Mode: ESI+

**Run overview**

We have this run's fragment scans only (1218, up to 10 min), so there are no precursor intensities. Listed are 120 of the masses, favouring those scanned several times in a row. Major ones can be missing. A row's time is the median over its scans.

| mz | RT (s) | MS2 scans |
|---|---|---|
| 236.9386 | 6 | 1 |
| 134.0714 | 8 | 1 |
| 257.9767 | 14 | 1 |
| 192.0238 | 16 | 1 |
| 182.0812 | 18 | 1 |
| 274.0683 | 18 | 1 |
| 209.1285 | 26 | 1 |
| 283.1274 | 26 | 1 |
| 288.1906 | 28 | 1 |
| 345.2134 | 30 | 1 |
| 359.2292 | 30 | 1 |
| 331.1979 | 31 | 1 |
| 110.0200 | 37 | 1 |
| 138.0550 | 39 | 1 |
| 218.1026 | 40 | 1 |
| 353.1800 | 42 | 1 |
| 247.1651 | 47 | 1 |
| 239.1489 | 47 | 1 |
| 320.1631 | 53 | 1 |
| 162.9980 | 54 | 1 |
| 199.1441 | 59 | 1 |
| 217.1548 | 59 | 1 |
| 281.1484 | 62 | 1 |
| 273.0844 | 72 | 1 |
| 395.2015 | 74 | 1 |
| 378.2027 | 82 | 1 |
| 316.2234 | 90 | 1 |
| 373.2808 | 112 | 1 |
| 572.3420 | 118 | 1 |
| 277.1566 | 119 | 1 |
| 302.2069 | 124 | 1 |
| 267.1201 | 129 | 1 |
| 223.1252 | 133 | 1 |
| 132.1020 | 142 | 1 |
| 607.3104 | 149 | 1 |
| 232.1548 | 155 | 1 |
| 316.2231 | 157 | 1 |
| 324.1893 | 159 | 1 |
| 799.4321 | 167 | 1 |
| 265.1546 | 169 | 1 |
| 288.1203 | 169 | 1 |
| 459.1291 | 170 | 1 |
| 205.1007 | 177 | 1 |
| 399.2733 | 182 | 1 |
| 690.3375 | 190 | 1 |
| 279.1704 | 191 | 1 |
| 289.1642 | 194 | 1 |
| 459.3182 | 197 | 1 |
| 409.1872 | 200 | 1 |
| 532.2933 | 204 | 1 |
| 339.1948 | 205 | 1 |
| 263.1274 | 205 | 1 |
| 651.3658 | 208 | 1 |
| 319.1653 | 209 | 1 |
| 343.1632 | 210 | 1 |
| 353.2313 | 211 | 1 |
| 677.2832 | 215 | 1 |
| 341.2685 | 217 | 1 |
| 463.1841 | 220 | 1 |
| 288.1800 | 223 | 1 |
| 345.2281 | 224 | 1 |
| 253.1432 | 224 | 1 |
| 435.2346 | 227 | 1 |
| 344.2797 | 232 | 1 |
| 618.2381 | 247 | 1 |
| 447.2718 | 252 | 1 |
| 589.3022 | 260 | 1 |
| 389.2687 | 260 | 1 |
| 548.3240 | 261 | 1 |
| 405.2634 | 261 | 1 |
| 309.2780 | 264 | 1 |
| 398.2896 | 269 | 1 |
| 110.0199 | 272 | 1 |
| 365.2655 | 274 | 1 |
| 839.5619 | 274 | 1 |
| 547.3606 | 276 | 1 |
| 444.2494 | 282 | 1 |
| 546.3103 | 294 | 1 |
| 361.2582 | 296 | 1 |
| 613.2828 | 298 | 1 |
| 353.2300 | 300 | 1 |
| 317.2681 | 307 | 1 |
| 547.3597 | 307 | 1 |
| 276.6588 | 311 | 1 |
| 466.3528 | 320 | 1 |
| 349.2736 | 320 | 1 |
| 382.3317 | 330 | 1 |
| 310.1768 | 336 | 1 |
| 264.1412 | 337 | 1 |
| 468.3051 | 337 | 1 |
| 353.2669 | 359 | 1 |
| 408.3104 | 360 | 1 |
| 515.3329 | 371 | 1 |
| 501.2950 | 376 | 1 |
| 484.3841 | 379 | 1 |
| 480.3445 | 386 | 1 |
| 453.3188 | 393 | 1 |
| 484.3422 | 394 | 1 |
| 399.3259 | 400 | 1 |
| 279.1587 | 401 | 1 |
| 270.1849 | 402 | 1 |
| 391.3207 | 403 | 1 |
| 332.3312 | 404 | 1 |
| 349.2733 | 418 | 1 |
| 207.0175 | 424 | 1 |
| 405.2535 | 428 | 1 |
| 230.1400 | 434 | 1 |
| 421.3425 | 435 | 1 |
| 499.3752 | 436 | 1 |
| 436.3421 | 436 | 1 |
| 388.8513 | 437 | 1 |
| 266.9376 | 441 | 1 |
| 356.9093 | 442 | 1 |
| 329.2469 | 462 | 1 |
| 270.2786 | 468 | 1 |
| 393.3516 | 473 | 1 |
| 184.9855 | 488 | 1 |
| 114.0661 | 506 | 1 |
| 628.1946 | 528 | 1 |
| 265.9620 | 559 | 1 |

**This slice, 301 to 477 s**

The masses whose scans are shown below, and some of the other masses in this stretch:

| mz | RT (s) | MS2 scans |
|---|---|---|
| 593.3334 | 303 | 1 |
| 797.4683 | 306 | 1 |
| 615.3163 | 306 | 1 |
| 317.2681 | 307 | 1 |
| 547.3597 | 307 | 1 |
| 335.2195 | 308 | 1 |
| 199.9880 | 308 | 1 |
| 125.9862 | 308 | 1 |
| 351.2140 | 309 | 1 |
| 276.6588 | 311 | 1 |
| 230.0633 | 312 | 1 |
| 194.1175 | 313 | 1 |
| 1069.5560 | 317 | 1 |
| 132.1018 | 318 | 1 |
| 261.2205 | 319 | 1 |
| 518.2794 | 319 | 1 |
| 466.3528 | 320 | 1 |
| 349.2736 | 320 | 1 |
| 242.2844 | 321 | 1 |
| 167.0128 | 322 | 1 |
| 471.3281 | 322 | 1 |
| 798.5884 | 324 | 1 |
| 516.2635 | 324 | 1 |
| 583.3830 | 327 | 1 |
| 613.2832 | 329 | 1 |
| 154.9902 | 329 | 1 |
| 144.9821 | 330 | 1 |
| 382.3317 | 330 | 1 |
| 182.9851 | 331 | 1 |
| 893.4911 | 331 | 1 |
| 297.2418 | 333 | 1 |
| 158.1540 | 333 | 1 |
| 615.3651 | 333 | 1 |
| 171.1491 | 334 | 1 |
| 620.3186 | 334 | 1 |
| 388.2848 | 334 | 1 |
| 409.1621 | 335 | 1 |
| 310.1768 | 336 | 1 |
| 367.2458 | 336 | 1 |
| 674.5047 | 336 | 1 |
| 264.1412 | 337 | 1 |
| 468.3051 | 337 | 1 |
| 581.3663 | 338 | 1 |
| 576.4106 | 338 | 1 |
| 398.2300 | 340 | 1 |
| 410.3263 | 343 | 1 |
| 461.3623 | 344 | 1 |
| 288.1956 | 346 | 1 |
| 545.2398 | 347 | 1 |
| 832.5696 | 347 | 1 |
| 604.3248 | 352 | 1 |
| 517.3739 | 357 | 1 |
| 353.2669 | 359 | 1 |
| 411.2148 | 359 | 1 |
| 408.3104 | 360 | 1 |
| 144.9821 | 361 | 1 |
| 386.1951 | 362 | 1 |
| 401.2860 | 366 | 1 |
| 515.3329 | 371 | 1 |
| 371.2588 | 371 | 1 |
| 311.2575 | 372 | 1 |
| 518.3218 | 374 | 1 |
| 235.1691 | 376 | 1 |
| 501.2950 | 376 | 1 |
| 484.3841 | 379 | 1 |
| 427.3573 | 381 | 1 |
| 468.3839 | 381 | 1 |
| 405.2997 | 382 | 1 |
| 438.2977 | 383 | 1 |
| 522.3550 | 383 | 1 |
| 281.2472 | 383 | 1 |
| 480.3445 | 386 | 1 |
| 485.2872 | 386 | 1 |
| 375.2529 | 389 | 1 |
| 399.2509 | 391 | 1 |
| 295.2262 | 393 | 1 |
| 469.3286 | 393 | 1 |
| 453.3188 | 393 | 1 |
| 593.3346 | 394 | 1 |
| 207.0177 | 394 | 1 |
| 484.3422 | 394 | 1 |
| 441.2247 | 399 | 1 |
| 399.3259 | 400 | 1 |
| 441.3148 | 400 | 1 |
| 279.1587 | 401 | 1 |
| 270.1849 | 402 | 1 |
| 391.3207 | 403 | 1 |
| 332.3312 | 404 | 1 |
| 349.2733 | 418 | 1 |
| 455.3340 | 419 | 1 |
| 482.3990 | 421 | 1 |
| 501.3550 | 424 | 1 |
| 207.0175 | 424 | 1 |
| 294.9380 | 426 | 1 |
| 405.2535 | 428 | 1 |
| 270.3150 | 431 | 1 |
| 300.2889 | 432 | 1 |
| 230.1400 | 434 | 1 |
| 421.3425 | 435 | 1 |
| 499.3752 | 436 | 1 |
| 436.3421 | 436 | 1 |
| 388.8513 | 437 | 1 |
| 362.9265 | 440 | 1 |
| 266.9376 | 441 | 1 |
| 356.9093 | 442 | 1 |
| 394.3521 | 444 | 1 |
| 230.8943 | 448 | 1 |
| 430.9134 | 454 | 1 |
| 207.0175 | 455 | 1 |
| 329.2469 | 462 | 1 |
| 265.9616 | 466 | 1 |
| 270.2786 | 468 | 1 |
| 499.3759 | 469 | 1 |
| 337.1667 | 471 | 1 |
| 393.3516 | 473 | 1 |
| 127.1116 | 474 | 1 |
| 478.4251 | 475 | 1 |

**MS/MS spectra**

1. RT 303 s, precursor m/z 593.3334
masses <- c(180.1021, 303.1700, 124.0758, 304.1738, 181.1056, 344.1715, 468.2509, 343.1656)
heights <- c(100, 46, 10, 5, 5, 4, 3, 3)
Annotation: [M+H]+ of C33H44N4O6, probably Urobilinogen, CCC1=C(C)C(Cc2[nH]c(Cc3[nH]c(CC4NC(=O)C(C)=C4CC)c(C)c3CCC(=O)O)c(CCC(=O)O)c2C)NC1=O. Class: Tetrapyrroles and derivatives.
Chance of each structure for C33H44N4O6 [M+H]+:
  Urobilinogen, CCC1=C(C)C(Cc2[nH]c(Cc3[nH]c(CC4NC(=O)C(C)=C4CC)c(C)c3CCC(=O)O)c(CCC(=O)O)c2C)NC1=O (0.70)
  CCC1=C(C)C(Cc2[nH]c(Cc3[nH]c(CC4NC(=O)C(CC)=C4C)c(C)c3CCC(=O)O)c(CCC(=O)O)c2C)NC1=O (0.06)
  not listed (0.24)
Fragment ions:
  124.0758 C7H10NO+
  180.1021 C10H14NO2+
  303.1700 C17H23N2O3+

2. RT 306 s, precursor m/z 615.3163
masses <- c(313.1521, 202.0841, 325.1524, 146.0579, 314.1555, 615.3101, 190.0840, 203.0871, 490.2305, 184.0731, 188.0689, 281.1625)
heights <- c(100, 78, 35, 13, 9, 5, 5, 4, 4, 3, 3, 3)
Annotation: Appears at about the same time as scan 1, and the two masses fit one molecule, C33H44N4O6, as [M+H]+ there and [M+Na]+ here. [M+Na]+ of C33H44N4O6, probably Urobilinogen, CCC1=C(C)C(Cc2[nH]c(Cc3[nH]c(CC4NC(=O)C(C)=C4CC)c(C)c3CCC(=O)O)c(CCC(=O)O)c2C)NC1=O. Class: Tetrapyrroles and derivatives.
Chance of each structure for C33H44N4O6 [M+Na]+:
  Urobilinogen, CCC1=C(C)C(Cc2[nH]c(Cc3[nH]c(CC4NC(=O)C(C)=C4CC)c(C)c3CCC(=O)O)c(CCC(=O)O)c2C)NC1=O (0.74)
  CCC1=C(C)C(Cc2[nH]c(Cc3[nH]c(CC4NC(=O)C(CC)=C4C)c(C)c3CCC(=O)O)c(CCC(=O)O)c2C)NC1=O (0.08)
  not listed (0.18)
Fragment ions:
  146.0579 C7H9NNaO+
  190.0840 C9H13NNaO2+
  202.0841 C10H13NNaO2+
  615.3101 C33H44N4NaO6+ (precursor)

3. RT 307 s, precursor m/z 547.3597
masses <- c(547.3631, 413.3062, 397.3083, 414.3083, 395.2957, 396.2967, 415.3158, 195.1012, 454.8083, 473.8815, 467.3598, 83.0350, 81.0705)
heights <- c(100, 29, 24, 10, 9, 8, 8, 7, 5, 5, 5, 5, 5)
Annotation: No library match. No confident formula. By mass alone: 81.0705 C6H9+.

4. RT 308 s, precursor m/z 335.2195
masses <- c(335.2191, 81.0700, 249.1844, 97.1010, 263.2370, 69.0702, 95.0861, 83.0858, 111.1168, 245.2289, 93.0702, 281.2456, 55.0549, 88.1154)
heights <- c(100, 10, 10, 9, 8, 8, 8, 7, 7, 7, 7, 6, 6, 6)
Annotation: Best ion formula, uncertain: C18H32NaO4+. This scan alone may not settle the call.
Fragment ions:
  55.0549 C4H7+
  69.0702 C5H9+
  81.0700 C6H9+
  83.0858 C6H11+
  93.0702 C7H9+
  95.0861 C7H11+
  97.1010 C7H13+
  111.1168 C8H15+
  249.1844 C16H25O2+
  335.2191 C18H32NaO4+ (precursor)

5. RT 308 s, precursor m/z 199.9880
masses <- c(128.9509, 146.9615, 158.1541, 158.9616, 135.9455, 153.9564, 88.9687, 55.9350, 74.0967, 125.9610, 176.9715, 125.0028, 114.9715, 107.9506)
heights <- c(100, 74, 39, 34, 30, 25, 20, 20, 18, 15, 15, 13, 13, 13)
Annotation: Reads as inorganic or metal-containing ion.

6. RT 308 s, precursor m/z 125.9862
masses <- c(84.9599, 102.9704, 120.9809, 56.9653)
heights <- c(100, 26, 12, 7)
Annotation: Reads as calcium adduct ion (CaC3H4NO2+).

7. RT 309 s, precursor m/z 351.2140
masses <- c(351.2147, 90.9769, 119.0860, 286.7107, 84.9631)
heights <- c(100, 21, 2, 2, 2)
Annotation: The ion is C18H32NaO5+. This ion alone may not settle the call.

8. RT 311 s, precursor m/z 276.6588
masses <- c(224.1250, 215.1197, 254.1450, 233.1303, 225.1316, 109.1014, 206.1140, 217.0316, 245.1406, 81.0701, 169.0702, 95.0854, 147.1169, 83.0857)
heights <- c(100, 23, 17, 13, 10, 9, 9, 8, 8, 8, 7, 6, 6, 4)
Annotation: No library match. No confident formula.

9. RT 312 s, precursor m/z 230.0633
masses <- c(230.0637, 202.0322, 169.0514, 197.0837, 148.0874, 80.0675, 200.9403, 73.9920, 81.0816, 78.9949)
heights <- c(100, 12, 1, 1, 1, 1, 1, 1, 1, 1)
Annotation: The ion is C13H12NOS+. This scan alone may not settle the call.
Chance of each structure for C13H11NOS [M+H]+:
  CCN1C(=O)c2cccc3c(S)ccc1c23 (in silico) (0.12)
  not listed (0.88)
Fragment ions:
  202.0322 C11H8NOS+ (loss of C2H4)
  230.0637 C13H12NOS+ (precursor)

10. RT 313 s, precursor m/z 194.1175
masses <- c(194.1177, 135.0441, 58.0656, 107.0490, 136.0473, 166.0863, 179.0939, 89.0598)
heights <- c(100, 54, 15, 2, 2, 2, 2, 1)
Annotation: Tentatively (4-carboxyphenyl)methyl-trimethylazanium, C[N+](C)(C)Cc1ccc(C(=O)O)cc1 (C11H16NO2, [M]+).
Chance of each structure for C11H16NO2 [M]+:
  (4-carboxyphenyl)methyl-trimethylazanium, C[N+](C)(C)Cc1ccc(C(=O)O)cc1 (0.58)
  (3-carboxyphenyl)methyl-trimethylazanium, C[N+](C)(C)Cc1cccc(C(=O)O)c1 (0.06)
  not listed (0.36)
Fragment ions:
  58.0656 C3H8N+ (loss of C8H8O2)
  107.0490 C7H7O+ (loss of C4H9NO)
  135.0441 C8H7O2+ (loss of C3H9N)
  194.1177 C11H16NO2+ (precursor)

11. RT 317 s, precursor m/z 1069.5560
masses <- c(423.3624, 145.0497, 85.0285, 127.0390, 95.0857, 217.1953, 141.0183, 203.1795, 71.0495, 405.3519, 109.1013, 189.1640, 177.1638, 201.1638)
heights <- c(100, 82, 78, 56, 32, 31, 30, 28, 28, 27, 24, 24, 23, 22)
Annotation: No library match. No confident formula. By mass alone: 127.0390 C6H7O3+, 109.1013 C8H13+, 95.0857 C7H11+, 85.0285 C4H5O2+, 71.0495 C4H7O+.

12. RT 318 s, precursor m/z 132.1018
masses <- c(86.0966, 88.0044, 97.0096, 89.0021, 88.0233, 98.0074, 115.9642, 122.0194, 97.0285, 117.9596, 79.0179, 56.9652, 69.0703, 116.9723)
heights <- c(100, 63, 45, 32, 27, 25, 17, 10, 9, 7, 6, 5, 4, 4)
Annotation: [M+H]+ of C6H13NO2; a weak lead is Leucine, CC(C)CC(N)C(=O)O or something close to it. Some main peaks are unassigned, so the spectrum may be mixed.

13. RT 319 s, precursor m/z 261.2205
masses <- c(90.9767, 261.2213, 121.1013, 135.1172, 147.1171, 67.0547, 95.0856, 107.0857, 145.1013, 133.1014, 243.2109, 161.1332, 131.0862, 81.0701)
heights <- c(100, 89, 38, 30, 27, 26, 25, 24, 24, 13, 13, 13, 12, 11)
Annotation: The ion is C18H29O+.
Fragment ions:
  67.0547 C5H7+ (loss of C13H22O)
  81.0701 C6H9+ (loss of C12H20O)
  95.0856 C7H11+ (loss of C11H18O)
  107.0857 C8H11+ (loss of C10H18O)
  121.1013 C9H13+ (loss of C9H16O)
  131.0862 C10H11+ (loss of C8H18O)
  133.1014 C10H13+ (loss of C8H16O)
  135.1172 C10H15+ (loss of C8H14O)
  145.1013 C11H13+ (loss of C7H16O)
  147.1171 C11H15+ (loss of C7H14O)
  161.1332 C12H17+ (loss of C6H12O)
  243.2109 C18H27+ (loss of H2O)
  261.2213 C18H29O+ (precursor)

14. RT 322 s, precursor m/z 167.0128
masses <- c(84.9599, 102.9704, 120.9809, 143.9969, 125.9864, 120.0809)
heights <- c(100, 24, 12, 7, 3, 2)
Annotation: Reads as inorganic or metal-containing ion.

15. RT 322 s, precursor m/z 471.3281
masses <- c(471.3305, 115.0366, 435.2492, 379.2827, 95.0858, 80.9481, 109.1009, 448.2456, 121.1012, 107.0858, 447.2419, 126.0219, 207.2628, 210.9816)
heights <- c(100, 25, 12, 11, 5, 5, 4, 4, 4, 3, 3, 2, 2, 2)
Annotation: Best ion formula, uncertain: C24H48NaO7+. This scan alone may not settle the call.
Fragment ions:
  95.0858 C7H11+
  107.0858 C8H11+
  109.1009 C8H13+
  115.0366 C3H8NaO3+
  121.1012 C9H13+
  379.2827 C21H40NaO4+ (loss of C3H8O3)
  471.3305 C24H48NaO7+ (precursor)

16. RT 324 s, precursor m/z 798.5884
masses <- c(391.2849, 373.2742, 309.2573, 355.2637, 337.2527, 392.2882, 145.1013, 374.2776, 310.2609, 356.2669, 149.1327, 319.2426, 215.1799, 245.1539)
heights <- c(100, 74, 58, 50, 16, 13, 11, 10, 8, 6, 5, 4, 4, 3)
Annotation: Likely 12-Ketolithocholic acid, CC(CCC(=O)O)C1CCC2C3CCC4CC(O)CCC4(C)C3CC(=O)C12C or a close isomer (C24H38O4, [2M+NH4]+). Class: Steroids and steroid derivatives. This ion alone may not settle the call.
Fragment ions:
  145.1013 C11H13+
  149.1327 C11H17+
  309.2573 C23H33+
  319.2426 C24H31+
  337.2527 C24H33O+
  355.2637 C24H35O2+
  373.2742 C24H37O3+
  391.2849 C24H39O4+

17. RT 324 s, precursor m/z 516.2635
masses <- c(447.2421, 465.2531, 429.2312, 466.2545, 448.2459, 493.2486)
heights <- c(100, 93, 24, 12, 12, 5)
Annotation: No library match. Formula candidates: C25H42NO8S+, score 0.21.

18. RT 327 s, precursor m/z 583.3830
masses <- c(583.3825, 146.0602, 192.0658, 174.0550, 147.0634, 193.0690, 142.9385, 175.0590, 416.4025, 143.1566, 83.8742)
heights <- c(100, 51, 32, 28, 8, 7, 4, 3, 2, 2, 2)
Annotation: The ion is C30H56NaO9+. This ion alone may not settle the call. Some main peaks are unassigned, so the spectrum may be mixed.

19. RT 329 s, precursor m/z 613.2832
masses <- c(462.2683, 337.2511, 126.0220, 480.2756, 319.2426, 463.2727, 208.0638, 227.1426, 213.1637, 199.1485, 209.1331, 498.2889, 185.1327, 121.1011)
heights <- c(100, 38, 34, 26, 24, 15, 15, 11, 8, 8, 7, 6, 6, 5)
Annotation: [M+NH4]+ of C26H45NO10S2; a weak lead is 3-Sulfocholyltaurine, CC(CCC(=O)NCCS(=O)(=O)O)C1CCC2C3C(O)CC4CC(OS(=O)(=O)O)CCC4(C)C3CC(O)C12C or something close to it. Class: Steroids and steroid derivatives.
Chance of each structure for C26H45NO10S2 [M+NH4]+:
  3-Sulfocholyltaurine, CC(CCC(=O)NCCS(=O)(=O)O)C1CCC2C3C(O)CC4CC(OS(=O)(=O)O)CCC4(C)C3CC(O)C12C (0.28)
  CC(CCC(=O)NCCS(=O)(=O)O)C1CCC2C3C(OS(=O)(=O)O)CC4CC(O)CCC4(C)C3CC(O)C12C (0.14)
  CC(CCC(=O)NCCS(=O)(=O)O)C1CCC2C3C(O)CC4CC(O)CCC4(C)C3CC(OS(=O)(=O)O)C12C (in silico) (0.03)
  not listed (0.55)
Fragment ions:
  121.1011 C9H13+
  126.0220 C2H8NO3S+
  185.1327 C14H17+
  199.1485 C15H19+
  208.0638 C7H14NO4S+
  209.1331 C16H17+
  213.1637 C16H21+
  227.1426 C16H19O+
  337.2511 C16H37N2O3S+
  462.2683 C22H40NO9+ (loss of C4H9NOS2)

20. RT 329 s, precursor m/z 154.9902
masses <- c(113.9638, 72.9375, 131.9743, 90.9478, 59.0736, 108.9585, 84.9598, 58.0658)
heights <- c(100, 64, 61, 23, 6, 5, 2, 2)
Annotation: Reads as inorganic or metal-containing ion.

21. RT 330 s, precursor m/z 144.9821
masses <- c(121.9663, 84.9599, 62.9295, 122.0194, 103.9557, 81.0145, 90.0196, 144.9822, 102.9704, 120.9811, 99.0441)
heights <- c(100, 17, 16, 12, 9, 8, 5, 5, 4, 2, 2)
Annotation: Reads as inorganic or metal-containing ion.

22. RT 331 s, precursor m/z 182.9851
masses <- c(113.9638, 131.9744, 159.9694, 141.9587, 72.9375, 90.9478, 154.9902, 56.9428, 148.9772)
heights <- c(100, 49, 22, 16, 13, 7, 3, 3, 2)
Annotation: Reads as inorganic or metal-containing ion.

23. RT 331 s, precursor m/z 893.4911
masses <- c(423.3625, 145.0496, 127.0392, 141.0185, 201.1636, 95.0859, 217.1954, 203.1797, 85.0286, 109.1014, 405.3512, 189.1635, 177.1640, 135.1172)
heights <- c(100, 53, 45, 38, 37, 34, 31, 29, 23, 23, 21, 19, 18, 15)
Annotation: Best ion formula, uncertain: C47H73O16+.
Fragment ions:
  85.0286 C4H5O2+
  95.0859 C7H11+
  109.1014 C8H13+
  127.0392 C6H7O3+
  135.1172 C10H15+
  141.0185 C6H5O4+
  145.0496 C6H9O4+
  177.1640 C13H21+
  189.1635 C14H21+
  201.1636 C15H21+
  203.1797 C15H23+
  217.1954 C16H25+
  405.3512 C30H45+
  423.3625 C30H47O+

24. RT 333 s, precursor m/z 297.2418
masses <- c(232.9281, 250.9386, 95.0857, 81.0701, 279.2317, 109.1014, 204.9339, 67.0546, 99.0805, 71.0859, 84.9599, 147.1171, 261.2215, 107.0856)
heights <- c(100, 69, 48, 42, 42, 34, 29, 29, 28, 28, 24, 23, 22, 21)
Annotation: The ion is C18H33O3+.
Fragment ions:
  67.0546 C5H7+
  71.0859 C5H11+
  81.0701 C6H9+
  95.0857 C7H11+
  99.0805 C6H11O+ (loss of C12H22O2)
  107.0856 C8H11+ (loss of C10H22O3)
  109.1014 C8H13+ (loss of C10H20O3)
  147.1171 C11H15+
  261.2215 C18H29O+ (loss of 2 H2O)
  279.2317 C18H31O2+ (loss of H2O)

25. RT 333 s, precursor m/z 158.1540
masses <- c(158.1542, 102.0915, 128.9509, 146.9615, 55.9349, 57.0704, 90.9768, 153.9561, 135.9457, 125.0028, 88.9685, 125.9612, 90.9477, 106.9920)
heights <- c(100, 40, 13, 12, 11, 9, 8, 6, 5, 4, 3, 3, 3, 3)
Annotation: Likely formula C9H19NO ([M+H]+, ion C9H20NO+).

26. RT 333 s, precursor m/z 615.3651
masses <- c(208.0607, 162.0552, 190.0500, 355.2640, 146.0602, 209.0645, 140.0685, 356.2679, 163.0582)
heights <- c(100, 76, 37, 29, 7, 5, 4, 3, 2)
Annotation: Best ion formula, uncertain: C34H51N2O8+. Class: Steroids and steroid derivatives.
Fragment ions:
  146.0602 C9H8NO+
  162.0552 C9H8NO2+
  190.0500 C10H8NO3+
  208.0607 C10H10NO4+
  355.2640 C24H35O2+

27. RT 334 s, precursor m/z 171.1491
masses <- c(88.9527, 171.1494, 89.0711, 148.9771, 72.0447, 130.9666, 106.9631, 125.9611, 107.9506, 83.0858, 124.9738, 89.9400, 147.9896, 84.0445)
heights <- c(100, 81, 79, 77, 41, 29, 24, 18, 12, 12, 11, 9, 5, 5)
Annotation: Likely formula C9H18N2O ([M+H]+, ion C9H19N2O+). Some main peaks are unassigned, so the spectrum may be mixed.

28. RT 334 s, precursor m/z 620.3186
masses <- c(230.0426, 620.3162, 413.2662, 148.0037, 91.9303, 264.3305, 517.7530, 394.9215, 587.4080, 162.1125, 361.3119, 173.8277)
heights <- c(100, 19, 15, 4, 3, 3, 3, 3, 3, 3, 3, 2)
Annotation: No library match. Formula candidates: C29H51NO11P+, score 0.44.

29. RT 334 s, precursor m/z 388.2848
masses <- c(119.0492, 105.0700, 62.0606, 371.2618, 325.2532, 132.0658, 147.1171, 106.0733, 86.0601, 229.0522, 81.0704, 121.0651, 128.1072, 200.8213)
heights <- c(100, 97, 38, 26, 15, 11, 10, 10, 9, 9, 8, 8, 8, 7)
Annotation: Best ion formula, uncertain: C24H38NO3+.
Fragment ions:
  62.0606 C2H8NO+
  81.0704 C6H9+
  86.0601 C4H8NO+
  105.0700 C8H9+
  119.0492 C8H7O+
  121.0651 C8H9O+
  128.1072 C7H14NO+
  132.0658 C5H10NO3+
  147.1171 C11H15+
  325.2532 C23H33O+ (loss of CH5NO2)

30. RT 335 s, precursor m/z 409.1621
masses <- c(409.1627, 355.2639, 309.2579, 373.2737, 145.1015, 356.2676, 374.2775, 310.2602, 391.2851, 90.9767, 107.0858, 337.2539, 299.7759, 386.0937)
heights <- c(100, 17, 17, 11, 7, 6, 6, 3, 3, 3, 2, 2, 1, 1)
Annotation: The ion is C22H26NaO6+. This ion alone may not settle the call.

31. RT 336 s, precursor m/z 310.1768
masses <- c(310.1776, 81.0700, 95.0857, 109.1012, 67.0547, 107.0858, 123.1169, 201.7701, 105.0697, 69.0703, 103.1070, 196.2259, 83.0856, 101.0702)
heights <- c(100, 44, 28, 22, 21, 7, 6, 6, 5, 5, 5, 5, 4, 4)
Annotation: Best ion formula, uncertain: C18H25NNaO2+. This ion alone may not settle the call.
Fragment ions:
  67.0547 C5H7+
  69.0703 C5H9+
  81.0700 C6H9+
  83.0856 C6H11+
  95.0857 C7H11+
  105.0697 C8H9+
  107.0858 C8H11+
  109.1012 C8H13+
  123.1169 C9H15+ (loss of C9H10NNaO2)
  310.1776 C18H25NNaO2+ (precursor)

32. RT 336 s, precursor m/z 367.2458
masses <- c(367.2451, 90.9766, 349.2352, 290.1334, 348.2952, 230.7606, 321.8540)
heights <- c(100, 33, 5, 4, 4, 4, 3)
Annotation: Best ion formula, uncertain: C19H36NaO5+.

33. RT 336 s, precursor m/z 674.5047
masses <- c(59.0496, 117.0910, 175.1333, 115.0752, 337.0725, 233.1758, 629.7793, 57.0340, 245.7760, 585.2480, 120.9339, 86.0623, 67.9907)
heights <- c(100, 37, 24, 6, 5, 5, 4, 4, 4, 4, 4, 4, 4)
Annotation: [M+NH4]+ of C33H68O12, probably PPG (11), CC(O)COC(C)COC(C)COC(C)COC(C)COC(C)COC(C)COC(C)COC(C)COC(C)COC(C)CO. Class: Organooxygen compounds.
Chance of each structure for C33H68O12 [M+NH4]+:
  PPG (11), CC(O)COC(C)COC(C)COC(C)COC(C)COC(C)COC(C)COC(C)COC(C)COC(C)COC(C)CO (0.81)
  not listed (0.19)
Fragment ions:
  57.0340 C3H5O+
  59.0496 C3H7O+
  115.0752 C6H11O2+
  117.0910 C6H13O2+
  175.1333 C9H19O3+
  233.1758 C12H25O4+

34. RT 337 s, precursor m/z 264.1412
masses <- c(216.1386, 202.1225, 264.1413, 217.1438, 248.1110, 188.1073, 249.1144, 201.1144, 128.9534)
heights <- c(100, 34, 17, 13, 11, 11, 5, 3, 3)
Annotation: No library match. Formula candidates: C15H22NOS+, score 0.87. The first would be C15H21NOS as [M+H]+. Under C15H22NOS+: fragment formulas: 248.1110 C14H18NOS+, 216.1386 C14H18NO+, 202.1225 C13H16NO+, 188.1073 C12H14NO+. Losses from the precursor: CH4S to 216.1386.

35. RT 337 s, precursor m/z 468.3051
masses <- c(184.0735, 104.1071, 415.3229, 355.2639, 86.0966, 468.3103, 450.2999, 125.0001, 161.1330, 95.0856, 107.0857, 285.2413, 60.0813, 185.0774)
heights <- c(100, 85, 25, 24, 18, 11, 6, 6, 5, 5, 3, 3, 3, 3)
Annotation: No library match. No confident formula. By mass alone: 161.1330 C12H17+, 104.1071 C5H14NO+, 95.0856 C7H11+, 86.0966 C5H12N+.

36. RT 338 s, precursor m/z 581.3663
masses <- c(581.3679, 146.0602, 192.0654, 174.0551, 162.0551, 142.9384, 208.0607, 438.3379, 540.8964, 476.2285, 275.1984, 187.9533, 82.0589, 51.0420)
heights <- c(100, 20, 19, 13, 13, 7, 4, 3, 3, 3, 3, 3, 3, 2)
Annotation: The ion is C30H54NaO9+. This ion alone may not settle the call.

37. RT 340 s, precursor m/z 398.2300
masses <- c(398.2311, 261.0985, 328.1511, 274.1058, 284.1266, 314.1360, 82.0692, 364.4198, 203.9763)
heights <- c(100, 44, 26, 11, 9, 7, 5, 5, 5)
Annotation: The ion is C22H33NNaO4+. This ion alone may not settle the call.
Fragment ions:
  261.0985 C12H16NNaO4+•
  274.1058 C13H17NNaO4+ (loss of C9H16)
  284.1266 C15H19NNaO3+ (loss of C7H14O)
  314.1360 C16H21NNaO4+ (loss of C6H12)
  328.1511 C17H23NNaO4+ (loss of C5H10)
  398.2311 C22H33NNaO4+ (precursor)

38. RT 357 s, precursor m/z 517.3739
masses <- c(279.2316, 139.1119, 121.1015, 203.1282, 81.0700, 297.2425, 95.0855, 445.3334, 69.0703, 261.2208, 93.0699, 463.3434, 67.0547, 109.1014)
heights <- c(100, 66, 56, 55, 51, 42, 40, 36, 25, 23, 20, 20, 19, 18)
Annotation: Likely formula C28H52O8 ([M+H]+, ion C28H53O8+). Class: Fatty Acyls.
Fragment ions:
  67.0547 C5H7+
  69.0703 C5H9+
  81.0700 C6H9+
  93.0699 C7H9+
  95.0855 C7H11+
  109.1014 C8H13+
  121.1015 C9H13+
  139.1119 C9H15O+
  203.1282 C10H19O4+
  261.2208 C18H29O+
  279.2316 C18H31O2+
  297.2425 C18H33O3+
  445.3334 C28H45O4+
  463.3434 C28H47O5+ (loss of 3 H2O)

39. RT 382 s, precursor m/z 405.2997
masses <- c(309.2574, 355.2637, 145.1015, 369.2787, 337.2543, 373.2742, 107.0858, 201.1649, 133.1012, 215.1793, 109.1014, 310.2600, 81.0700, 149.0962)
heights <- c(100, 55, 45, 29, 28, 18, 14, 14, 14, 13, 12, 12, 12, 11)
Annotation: [M+H]+ of C25H40O4. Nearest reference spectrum methyl (3alpha)-3-hydroxy-12-oxocholan-24-oate, COC(=O)CCC(C)C1CCC2C3CCC4CC(O)CCC4(C)C3CC(=O)C12C; the fit is partial, so an isomer is as likely. Belongs to Lipids and lipid-like molecules / Steroids and steroid derivatives.
Fragment ions:
  81.0700 C6H9+
  107.0858 C8H11+
  109.1014 C8H13+
  133.1012 C10H13+
  145.1015 C11H13+
  201.1649 C15H21+
  215.1793 C16H23+ (loss of C9H18O4)
  309.2574 C23H33+
  337.2543 C24H33O+
  355.2637 C24H35O2+
  369.2787 C25H37O2+ (loss of 2 H2O)
  373.2742 C24H37O3+ (loss of CH4O)

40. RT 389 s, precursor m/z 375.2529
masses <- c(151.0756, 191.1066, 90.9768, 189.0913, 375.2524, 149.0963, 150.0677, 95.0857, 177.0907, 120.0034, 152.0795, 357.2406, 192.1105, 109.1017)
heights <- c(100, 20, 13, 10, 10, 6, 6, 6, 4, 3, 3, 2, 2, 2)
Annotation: The ion is C23H35O4+.
Fragment ions:
  95.0857 C7H11+
  149.0963 C10H13O+
  151.0756 C9H11O2+
  177.0907 C11H13O2+ (loss of C12H22O2)
  189.0913 C12H13O2+ (loss of C11H22O2)
  191.1066 C12H15O2+ (loss of C11H20O2)
  375.2524 C23H35O4+ (precursor)

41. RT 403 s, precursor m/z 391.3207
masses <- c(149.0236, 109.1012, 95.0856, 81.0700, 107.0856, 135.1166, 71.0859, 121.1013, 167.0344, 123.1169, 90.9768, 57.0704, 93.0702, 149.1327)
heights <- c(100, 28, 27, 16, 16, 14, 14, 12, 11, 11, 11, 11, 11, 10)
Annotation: The ion is C25H43O3+.
Fragment ions:
  57.0704 C4H9+
  71.0859 C5H11+
  81.0700 C6H9+
  93.0702 C7H9+
  95.0856 C7H11+
  107.0856 C8H11+
  109.1012 C8H13+
  121.1013 C9H13+
  123.1169 C9H15+
  135.1166 C10H15+
  149.1327 C11H17+

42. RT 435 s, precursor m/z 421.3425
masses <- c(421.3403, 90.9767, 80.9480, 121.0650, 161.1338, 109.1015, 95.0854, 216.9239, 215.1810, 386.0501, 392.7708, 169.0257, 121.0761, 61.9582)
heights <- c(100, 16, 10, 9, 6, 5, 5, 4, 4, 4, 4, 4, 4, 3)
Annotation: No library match. No confident formula. By mass alone: 121.0761 C7H9N2+, 121.0650 C8H9O+, 109.1015 C8H13+, 95.0854 C7H11+.

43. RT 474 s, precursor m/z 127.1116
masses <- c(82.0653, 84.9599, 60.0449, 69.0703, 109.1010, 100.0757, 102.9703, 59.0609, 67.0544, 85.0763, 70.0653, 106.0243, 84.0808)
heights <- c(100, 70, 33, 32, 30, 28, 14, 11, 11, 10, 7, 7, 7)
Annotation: The ion is C8H15O+. Some main peaks are unassigned, so the spectrum may be mixed.

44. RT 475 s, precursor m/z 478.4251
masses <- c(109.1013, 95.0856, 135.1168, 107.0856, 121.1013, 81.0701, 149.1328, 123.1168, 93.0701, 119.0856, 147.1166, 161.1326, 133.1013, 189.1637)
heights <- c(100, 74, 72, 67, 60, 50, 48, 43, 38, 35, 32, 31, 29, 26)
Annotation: The ion is C30H56NO3+. Class: Prenol lipids.
Fragment ions:
  81.0701 C6H9+
  93.0701 C7H9+
  95.0856 C7H11+
  107.0856 C8H11+
  109.1013 C8H13+
  119.0856 C9H11+
  121.1013 C9H13+
  123.1168 C9H15+
  133.1013 C10H13+
  135.1168 C10H15+
  147.1166 C11H15+
  149.1328 C11H17+
  161.1326 C12H17+
  189.1637 C14H21+

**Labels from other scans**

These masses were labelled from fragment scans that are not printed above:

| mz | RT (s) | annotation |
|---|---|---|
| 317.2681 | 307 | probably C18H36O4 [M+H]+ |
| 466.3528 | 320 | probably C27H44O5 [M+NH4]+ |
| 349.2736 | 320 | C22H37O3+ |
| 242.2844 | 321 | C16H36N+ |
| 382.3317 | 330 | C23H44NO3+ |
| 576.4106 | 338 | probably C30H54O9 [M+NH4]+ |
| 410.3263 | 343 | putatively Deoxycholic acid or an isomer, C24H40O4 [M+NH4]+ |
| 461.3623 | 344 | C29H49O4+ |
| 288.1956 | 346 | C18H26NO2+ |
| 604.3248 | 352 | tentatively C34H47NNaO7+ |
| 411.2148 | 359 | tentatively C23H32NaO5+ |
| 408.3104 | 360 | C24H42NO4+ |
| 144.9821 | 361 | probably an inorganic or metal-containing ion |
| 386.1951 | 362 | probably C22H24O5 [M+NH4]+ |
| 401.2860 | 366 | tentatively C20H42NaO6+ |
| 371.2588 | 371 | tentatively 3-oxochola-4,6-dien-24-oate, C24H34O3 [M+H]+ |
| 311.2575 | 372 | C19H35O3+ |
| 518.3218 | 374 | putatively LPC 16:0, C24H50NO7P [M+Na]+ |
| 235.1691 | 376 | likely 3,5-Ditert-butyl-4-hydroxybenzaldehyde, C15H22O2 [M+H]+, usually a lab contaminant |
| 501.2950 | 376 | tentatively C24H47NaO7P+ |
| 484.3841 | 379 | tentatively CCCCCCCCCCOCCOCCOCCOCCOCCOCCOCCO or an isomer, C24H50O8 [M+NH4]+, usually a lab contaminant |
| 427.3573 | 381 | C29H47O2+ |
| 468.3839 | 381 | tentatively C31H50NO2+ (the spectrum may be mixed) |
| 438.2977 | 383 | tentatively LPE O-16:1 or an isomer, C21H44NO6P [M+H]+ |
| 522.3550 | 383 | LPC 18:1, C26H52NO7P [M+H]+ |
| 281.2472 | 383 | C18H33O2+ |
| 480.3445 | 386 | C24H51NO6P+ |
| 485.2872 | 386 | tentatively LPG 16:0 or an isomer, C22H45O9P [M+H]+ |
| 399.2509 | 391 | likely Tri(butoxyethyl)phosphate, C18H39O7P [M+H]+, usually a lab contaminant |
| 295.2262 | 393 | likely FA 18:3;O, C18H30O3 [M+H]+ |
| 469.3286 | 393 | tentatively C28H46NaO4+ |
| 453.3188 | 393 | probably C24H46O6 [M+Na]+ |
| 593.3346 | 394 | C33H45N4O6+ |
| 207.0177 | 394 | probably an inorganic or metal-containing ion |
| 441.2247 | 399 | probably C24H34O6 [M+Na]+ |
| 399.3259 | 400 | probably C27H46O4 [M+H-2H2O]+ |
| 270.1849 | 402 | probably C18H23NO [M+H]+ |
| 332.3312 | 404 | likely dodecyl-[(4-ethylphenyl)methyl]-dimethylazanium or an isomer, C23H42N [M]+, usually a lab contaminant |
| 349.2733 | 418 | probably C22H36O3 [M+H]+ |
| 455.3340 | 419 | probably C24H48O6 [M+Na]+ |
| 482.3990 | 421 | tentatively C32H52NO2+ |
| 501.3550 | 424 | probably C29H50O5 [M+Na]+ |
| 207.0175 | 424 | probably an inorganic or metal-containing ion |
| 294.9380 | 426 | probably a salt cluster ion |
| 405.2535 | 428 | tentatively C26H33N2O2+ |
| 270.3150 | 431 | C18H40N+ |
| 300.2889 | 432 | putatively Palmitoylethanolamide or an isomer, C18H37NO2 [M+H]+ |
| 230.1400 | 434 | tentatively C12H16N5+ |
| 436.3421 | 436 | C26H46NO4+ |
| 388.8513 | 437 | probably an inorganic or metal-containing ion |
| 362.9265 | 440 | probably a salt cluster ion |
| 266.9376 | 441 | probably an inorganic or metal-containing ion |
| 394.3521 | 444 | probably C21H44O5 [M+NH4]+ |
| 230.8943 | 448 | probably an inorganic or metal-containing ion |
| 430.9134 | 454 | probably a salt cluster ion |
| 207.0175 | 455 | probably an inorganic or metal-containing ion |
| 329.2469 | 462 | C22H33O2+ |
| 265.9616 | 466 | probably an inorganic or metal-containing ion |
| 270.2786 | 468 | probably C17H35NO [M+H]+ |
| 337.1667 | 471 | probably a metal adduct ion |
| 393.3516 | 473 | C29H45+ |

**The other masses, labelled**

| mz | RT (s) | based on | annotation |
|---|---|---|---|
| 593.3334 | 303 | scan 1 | likely Urobilinogen, C33H44N4O6 [M+H]+ |
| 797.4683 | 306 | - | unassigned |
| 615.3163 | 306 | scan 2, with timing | probably [M+Na]+ of the molecule that gives 593.3334 (likely Urobilinogen) |
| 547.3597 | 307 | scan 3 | unassigned |
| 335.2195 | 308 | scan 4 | tentatively C18H32NaO4+ |
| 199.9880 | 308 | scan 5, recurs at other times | probably an inorganic or metal-containing ion (perhaps background, or a peak's tail) |
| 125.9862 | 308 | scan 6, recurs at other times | probably a calcium adduct ion (perhaps background, or a peak's tail) |
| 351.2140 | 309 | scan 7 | probably C18H32NaO5+ |
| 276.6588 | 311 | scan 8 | unassigned |
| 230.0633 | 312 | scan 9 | probably C13H12NOS+ |
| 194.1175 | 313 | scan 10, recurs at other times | tentatively (4-carboxyphenyl)methyl-trimethylazanium, C11H16NO2 [M]+, usually a lab contaminant (perhaps background, or a peak's tail) |
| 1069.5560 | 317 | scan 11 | unassigned |
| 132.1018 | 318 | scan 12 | tentatively Leucine or an isomer, C6H13NO2 [M+H]+ (the spectrum may be mixed) |
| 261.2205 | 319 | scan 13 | C18H29O+ |
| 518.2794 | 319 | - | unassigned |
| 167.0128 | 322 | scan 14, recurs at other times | probably an inorganic or metal-containing ion (perhaps background, or a peak's tail) |
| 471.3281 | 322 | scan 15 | tentatively C24H48NaO7+ |
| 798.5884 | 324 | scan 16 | likely 12-Ketolithocholic acid or an isomer, C24H38O4 [2M+NH4]+ |
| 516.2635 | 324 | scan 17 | unassigned |
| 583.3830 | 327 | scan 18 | probably C30H56NaO9+ (the spectrum may be mixed) |
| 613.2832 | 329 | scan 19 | tentatively 3-Sulfocholyltaurine or an isomer, C26H45NO10S2 [M+NH4]+ |
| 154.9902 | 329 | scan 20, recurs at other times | probably an inorganic or metal-containing ion (perhaps background, or a peak's tail) |
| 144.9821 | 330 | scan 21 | probably an inorganic or metal-containing ion |
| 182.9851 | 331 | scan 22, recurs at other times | probably an inorganic or metal-containing ion (perhaps background, or a peak's tail) |
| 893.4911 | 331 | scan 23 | tentatively C47H73O16+ |
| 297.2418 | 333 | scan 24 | C18H33O3+ |
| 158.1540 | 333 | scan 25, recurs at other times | probably C9H19NO [M+H]+ (perhaps background, or a peak's tail) |
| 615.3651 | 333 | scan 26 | tentatively C34H51N2O8+ |
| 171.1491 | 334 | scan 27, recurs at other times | probably C9H18N2O [M+H]+ (the spectrum may be mixed) (perhaps background, or a peak's tail) |
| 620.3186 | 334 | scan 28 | unassigned |
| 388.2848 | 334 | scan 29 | tentatively C24H38NO3+ |
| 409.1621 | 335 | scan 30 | probably C22H26NaO6+ |
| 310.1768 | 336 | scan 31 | tentatively C18H25NNaO2+ |
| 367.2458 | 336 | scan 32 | tentatively C19H36NaO5+ |
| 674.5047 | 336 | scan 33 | likely PPG (11), C33H68O12 [M+NH4]+, usually a lab contaminant |
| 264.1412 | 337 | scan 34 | unassigned |
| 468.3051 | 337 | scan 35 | unassigned |
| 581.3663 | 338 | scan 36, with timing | probably [M+Na]+ of the molecule that gives 576.4106 (C30H54O9) |
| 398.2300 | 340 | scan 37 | probably C22H33NNaO4+ |
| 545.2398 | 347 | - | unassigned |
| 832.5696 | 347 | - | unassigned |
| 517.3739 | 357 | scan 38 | probably C28H52O8 [M+H]+ |
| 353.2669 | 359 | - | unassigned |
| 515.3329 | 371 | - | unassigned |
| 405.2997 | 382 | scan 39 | tentatively methyl (3alpha)-3-hydroxy-12-oxocholan-24-oate or an isomer, C25H40O4 [M+H]+ |
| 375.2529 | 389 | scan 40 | C23H35O4+ |
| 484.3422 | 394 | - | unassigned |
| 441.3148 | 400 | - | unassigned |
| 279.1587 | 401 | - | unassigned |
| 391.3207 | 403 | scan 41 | C25H43O3+ |
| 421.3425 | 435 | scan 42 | unassigned |
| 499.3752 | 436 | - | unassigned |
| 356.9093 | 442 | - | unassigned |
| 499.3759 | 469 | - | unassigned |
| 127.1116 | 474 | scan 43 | probably C8H15O+ (the spectrum may be mixed) |
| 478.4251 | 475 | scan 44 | C30H56NO3+ |

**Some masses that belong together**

- At 303 s, 2 masses probably come from one molecule, likely Urobilinogen (C33H44N4O6): 593.3334 [M+H]+ and 615.3163 [M+Na]+.
- At 338 s, 2 masses probably come from one molecule, C30H54O9: 576.4106 [M+NH4]+ and 581.3663 [M+Na]+.